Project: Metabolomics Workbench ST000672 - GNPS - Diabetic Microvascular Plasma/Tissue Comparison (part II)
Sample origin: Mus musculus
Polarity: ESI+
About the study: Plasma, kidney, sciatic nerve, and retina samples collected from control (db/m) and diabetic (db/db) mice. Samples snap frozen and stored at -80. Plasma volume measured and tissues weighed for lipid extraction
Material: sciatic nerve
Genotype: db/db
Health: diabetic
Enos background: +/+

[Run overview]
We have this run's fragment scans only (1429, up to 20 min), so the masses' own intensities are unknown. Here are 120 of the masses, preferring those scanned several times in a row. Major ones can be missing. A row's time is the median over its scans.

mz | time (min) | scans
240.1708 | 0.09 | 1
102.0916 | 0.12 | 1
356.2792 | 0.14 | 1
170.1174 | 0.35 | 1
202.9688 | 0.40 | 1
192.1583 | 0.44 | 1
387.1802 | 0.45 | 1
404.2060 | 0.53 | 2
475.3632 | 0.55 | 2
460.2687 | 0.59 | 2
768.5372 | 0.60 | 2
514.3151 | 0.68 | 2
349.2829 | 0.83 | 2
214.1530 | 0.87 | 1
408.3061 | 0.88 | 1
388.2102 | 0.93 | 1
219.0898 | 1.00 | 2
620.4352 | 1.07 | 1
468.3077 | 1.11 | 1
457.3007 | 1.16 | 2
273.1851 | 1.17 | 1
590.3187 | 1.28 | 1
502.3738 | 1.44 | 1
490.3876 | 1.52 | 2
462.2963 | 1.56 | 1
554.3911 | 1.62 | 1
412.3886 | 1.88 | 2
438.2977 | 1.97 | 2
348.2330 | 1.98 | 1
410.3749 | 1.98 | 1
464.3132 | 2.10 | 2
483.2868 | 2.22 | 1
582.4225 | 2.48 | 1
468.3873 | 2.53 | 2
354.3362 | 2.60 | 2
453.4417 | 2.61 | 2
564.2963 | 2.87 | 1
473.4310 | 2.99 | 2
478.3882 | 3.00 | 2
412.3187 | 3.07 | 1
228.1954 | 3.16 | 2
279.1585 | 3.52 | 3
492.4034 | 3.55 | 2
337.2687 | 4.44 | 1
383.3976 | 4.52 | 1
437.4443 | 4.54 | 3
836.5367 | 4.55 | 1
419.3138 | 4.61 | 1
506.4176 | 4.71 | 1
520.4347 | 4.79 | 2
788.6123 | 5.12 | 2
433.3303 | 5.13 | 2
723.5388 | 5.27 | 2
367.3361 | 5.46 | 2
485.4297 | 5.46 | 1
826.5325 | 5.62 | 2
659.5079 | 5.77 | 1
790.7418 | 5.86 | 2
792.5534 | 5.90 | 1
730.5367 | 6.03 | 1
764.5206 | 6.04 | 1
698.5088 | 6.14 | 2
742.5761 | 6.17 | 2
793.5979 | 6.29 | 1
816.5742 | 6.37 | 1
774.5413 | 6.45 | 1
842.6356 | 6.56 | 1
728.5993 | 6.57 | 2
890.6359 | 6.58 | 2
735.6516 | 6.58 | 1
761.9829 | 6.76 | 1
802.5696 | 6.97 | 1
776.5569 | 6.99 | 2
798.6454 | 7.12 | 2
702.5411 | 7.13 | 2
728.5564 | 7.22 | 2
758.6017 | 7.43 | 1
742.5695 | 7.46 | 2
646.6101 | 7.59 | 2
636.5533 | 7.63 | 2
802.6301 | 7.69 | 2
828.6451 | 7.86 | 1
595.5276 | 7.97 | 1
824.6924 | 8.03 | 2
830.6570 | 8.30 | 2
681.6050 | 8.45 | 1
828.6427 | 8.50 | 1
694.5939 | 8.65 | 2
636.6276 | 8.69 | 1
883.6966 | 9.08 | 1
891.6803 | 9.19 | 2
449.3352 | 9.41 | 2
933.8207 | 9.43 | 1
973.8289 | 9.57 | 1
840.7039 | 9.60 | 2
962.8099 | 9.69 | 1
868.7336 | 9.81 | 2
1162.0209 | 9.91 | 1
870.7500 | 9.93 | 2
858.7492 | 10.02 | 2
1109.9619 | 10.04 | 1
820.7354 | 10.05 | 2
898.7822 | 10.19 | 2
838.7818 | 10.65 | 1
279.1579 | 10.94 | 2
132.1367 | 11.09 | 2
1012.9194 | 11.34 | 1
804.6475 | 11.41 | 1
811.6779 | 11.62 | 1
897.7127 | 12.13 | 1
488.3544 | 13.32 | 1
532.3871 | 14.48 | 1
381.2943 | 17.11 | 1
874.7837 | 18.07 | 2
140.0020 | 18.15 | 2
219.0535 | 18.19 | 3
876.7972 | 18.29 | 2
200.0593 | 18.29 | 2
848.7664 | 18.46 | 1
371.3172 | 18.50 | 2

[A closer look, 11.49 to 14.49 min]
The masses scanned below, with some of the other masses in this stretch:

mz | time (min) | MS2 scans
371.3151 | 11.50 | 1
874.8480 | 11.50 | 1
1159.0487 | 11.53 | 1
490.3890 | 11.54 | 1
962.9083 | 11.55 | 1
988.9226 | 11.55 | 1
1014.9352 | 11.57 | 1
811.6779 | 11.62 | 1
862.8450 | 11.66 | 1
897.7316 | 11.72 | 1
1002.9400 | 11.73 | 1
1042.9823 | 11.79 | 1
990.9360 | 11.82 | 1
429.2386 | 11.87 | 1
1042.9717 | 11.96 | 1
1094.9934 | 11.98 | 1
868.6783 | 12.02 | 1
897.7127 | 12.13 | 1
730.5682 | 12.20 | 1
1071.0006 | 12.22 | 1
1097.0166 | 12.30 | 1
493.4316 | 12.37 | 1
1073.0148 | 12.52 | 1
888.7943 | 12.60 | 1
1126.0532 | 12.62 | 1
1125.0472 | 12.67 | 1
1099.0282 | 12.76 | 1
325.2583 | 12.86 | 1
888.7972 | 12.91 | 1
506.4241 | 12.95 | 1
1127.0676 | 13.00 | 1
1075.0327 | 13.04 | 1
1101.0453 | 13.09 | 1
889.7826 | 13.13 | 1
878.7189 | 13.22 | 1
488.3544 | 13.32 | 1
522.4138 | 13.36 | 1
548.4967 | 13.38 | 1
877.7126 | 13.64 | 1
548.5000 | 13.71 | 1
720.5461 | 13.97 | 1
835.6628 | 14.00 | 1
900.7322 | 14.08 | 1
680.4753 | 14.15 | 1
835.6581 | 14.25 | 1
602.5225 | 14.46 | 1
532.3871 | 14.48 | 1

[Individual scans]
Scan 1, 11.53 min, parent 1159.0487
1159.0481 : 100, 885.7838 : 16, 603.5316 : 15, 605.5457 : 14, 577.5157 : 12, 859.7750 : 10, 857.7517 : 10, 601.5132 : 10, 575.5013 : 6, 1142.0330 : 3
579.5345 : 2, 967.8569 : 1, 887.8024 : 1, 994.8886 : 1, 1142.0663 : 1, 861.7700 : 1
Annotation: Fragment formulas: 1142.0330 C73H137O8+, 887.8024 C57H107O6+, 859.7750 C55H103O6+. The ion is C73H140NO8+.

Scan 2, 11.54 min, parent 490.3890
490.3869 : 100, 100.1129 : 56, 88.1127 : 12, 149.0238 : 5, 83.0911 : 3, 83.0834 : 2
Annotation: Peaks explained: 149.0238 C8H5O3+, 100.1129 C6H14N+, 88.1127 C5H14N+. Likely formula C30H51NO4 ([M+H]+, ion C30H52NO4+). Confidence 0.86.

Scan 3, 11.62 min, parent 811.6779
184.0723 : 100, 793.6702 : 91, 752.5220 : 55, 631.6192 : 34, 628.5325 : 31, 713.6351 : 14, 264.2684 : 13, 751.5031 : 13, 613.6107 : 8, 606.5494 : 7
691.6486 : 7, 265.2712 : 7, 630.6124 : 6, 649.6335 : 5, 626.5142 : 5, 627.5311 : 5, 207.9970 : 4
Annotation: Neutral losses: H2O to 793.6702, C6H12O6 to 631.6192. Formula: undetermined. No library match.

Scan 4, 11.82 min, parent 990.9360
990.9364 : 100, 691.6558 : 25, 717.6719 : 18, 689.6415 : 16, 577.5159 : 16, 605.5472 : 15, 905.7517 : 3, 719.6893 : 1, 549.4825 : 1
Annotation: [M+NH4]+ of TG 60:1, C63H120O6 (rule-based lipid annotation). Only the total of carbons and double bonds is known.

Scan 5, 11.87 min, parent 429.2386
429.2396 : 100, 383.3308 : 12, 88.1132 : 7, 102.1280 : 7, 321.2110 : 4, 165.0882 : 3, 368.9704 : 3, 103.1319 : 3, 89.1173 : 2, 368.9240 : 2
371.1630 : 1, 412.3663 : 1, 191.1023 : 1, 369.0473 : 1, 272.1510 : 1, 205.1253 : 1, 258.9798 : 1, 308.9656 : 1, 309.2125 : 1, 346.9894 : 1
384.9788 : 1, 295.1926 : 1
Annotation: Low-mass fragments fit 102.1280 C6H16N+. Formula: undetermined. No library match.

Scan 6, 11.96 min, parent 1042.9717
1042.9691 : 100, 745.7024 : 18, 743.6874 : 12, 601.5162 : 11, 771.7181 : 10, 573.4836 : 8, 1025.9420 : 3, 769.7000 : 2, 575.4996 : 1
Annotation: Ion formula probably C67H128NO6+.

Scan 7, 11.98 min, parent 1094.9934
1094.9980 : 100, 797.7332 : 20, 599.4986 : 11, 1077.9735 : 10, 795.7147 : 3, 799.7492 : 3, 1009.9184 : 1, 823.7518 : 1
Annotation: Neutral losses: NH3 to 1077.9735. Peaks explained: 1077.9735 C71H129O6+, 1009.9184 C66H121O6+, 799.7492 C53H99O4+, 797.7332 C53H97O4+. Ion formula probably C71H132NO6+.

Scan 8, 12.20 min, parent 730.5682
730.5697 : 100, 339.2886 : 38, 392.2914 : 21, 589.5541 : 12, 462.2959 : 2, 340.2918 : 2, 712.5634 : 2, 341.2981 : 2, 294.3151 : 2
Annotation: Likely formula C41H80NO7P ([M+H]+, ion C41H81NO7P+). Confidence 1.00. Class: Glycerophospholipids.

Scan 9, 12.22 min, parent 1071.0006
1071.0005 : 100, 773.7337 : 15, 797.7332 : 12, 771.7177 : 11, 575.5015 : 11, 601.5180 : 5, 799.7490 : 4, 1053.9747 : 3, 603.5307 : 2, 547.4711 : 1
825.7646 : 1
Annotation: Neutral losses: NH3 to 1053.9747. Ion formula probably C69H132NO6+.

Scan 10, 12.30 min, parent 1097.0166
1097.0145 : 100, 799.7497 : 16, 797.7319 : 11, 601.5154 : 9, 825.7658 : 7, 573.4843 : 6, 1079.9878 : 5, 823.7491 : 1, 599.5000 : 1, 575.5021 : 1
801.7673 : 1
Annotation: Likely formula C71H130O6 ([M+NH4]+, ion C71H134NO6+). Confidence 0.97. Class: Glycerolipids.

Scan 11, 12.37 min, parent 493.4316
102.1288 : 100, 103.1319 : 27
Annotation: Low-mass fragments fit 102.1288 C6H16N+. Formula candidates: C30H57N2O3+ 0.08. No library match.

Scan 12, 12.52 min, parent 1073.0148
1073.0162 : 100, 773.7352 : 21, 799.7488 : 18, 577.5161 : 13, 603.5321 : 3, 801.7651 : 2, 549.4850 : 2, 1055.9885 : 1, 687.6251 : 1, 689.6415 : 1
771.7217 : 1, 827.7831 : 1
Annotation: Assigned ions: 801.7651 C53H101O4+, 799.7488 C53H99O4+, 773.7352 C51H97O4+, 603.5321 C39H71O4+. Ion formula probably C69H134NO6+.

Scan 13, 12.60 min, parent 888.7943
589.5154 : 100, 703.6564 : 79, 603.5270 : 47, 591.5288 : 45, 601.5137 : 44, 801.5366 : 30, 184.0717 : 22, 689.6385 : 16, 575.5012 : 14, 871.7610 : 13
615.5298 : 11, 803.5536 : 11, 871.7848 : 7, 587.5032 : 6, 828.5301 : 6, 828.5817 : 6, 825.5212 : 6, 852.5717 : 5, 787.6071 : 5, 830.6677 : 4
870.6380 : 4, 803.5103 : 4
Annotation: Fragments: 703.6564 C46H87O4+, 589.5154 C38H69O4+. Lipid: TG 53:3 (C56H102O6, [M+NH4]+).

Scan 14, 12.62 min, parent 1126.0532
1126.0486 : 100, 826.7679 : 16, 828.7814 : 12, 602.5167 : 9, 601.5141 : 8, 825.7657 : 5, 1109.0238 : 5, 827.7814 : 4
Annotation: Ion formula probably C73H138NO6+. Confidence 0.90. Class: Glycerolipids. The selected precursor is its M+1 isotope peak.

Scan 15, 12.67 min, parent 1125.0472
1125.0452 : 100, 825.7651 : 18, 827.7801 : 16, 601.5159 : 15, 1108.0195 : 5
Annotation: Neutral losses: NH3 to 1108.0195. Ion formula probably C73H138NO6+.

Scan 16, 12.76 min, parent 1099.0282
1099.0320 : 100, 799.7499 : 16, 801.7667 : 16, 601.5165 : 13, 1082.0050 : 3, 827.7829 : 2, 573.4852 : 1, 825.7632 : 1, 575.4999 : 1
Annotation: Neutral losses: NH3 to 1082.0050. Assigned product ions: 1082.0050 C71H133O6+, 827.7829 C55H103O4+, 801.7667 C53H101O4+, 799.7499 C53H99O4+. Ion formula probably C71H136NO6+.

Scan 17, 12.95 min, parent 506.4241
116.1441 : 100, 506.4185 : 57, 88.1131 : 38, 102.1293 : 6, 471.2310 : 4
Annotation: Low-mass fragments fit 116.1441 C7H18N+, 88.1131 C5H14N+. Formula: undetermined. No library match.

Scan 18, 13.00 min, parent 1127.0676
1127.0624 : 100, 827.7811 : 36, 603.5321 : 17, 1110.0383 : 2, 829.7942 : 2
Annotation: Fragments: 1110.0383 C73H137O6+, 827.7811 C55H103O4+. Ion formula probably C73H140NO6+.

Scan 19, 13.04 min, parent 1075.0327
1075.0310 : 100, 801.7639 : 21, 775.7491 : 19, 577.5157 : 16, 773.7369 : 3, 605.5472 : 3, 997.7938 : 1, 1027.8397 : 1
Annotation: Best formula C69H132O6 as [M+NH4]+; not identified further.

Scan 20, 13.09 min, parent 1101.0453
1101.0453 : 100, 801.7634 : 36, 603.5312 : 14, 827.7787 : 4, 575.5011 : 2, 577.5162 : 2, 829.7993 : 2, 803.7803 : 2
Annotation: Fragment formulas: 829.7993 C55H105O4+, 801.7634 C53H101O4+. Ion formula probably C71H138NO6+.

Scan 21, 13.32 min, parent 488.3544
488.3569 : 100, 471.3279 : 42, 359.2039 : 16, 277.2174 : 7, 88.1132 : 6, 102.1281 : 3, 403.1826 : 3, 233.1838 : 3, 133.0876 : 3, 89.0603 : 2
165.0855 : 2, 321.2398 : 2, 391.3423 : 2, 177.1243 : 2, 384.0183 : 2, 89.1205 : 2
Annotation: Neutral losses: NH3 to 471.3279. Low-mass fragments fit 102.1281 C6H16N+, 89.0603 C4H9O2+, 88.1132 C5H14N+. Formula: undetermined. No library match.

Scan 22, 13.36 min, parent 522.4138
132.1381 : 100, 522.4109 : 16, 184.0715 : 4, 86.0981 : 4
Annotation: Low-mass fragments fit 132.1381 C7H18NO+. Formula candidates: C31H56NO5+ 0.50. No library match.

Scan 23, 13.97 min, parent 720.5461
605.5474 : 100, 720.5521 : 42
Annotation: Formula candidates: C39H79NO8P+ 0.28. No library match.

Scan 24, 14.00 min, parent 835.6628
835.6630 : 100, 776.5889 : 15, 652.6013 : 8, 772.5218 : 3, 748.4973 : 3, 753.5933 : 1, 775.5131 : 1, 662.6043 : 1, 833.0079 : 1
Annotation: [M+Na]+ of SM 42:2;O2, C47H93N2O6P. Confidence 0.93.

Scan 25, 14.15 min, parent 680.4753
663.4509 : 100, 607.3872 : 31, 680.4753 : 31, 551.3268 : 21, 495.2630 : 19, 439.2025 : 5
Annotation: Neutral losses: NH3 to 663.4509. Assigned product ions: 663.4509 C42H64O4P+, 607.3872 C38H56O4P+. Likely Tris(2,4-di-tert-butylphenyl)phosphate, CC(C)(C)c1ccc(OP(=O)(Oc2ccc(C(C)(C)C)cc2C(C)(C)C)Oc2ccc(C(C)(C)C)cc2C(C)(C)C)c(C(C)(C)C)c1 or a close isomer (C42H63O4P, [M+NH4]+). Confidence 0.78. Class: Organic phosphoric acids and derivatives.
Chance of each structure for C42H63O4P [M+NH4]+:
Tris(2,4-di-tert-butylphenyl)phosphate, CC(C)(C)c1ccc(OP(=O)(Oc2ccc(C(C)(C)C)cc2C(C)(C)C)Oc2ccc(C(C)(C)C)cc2C(C)(C)C)c(C(C)(C)C)c1: 0.36
tris(3,5-ditert-butylphenyl) phosphate, CC(C)(C)c1cc(OP(=O)(Oc2cc(C(C)(C)C)cc(C(C)(C)C)c2)Oc2cc(C(C)(C)C)cc(C(C)(C)C)c2)cc(C(C)(C)C)c1: 0.04
none of these: 0.60

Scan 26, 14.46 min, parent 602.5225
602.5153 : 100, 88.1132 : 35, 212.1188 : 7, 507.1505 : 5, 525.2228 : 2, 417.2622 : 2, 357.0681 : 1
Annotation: Low-mass fragments fit 88.1132 C5H14N+. Formula candidates: C37H68N3O3+ 0.14. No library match.

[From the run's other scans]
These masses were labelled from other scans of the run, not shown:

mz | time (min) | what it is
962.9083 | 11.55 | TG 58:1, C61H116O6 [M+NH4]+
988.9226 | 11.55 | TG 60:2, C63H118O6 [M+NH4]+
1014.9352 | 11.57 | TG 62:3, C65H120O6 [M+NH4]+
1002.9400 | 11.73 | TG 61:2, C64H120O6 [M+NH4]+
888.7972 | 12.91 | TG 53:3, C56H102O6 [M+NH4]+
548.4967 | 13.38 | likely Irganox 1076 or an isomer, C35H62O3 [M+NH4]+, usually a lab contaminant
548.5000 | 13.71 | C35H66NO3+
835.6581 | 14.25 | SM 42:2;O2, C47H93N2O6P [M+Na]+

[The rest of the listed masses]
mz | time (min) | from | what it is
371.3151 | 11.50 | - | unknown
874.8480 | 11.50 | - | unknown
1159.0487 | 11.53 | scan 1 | probably C73H140NO8+
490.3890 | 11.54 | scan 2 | probably C30H51NO4 [M+H]+
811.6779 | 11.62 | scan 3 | unknown
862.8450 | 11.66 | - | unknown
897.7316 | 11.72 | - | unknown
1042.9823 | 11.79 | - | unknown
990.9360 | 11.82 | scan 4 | TG 60:1, C63H120O6 [M+NH4]+
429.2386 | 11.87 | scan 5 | unknown
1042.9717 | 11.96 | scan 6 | tentatively C67H128NO6+
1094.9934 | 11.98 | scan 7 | tentatively C71H132NO6+
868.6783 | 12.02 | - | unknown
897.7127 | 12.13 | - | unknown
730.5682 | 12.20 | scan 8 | probably C41H80NO7P [M+H]+
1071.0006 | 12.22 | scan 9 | tentatively C69H132NO6+
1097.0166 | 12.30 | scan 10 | probably C71H130O6 [M+NH4]+
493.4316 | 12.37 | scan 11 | unknown
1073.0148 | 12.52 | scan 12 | tentatively C69H134NO6+
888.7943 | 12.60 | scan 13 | TG 53:3, C56H102O6 [M+NH4]+
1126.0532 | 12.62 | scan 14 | perhaps an isotope peak of C73H138NO6+
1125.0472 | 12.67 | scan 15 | tentatively C73H138NO6+
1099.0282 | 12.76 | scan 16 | tentatively C71H136NO6+
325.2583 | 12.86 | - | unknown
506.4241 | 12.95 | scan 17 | unknown
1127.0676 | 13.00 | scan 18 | tentatively C73H140NO6+
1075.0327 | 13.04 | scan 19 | probably C69H132O6 [M+NH4]+
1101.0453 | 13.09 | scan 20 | tentatively C71H138NO6+
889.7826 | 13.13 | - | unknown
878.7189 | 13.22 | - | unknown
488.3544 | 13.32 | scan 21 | unknown
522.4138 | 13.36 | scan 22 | unknown
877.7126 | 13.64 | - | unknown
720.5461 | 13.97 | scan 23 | unknown
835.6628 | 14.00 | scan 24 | SM 42:2;O2, C47H93N2O6P [M+Na]+
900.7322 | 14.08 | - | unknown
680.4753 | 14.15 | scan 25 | likely Tris(2,4-di-tert-butylphenyl)phosphate or an isomer, C42H63O4P [M+NH4]+, usually a lab contaminant
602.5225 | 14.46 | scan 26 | unknown
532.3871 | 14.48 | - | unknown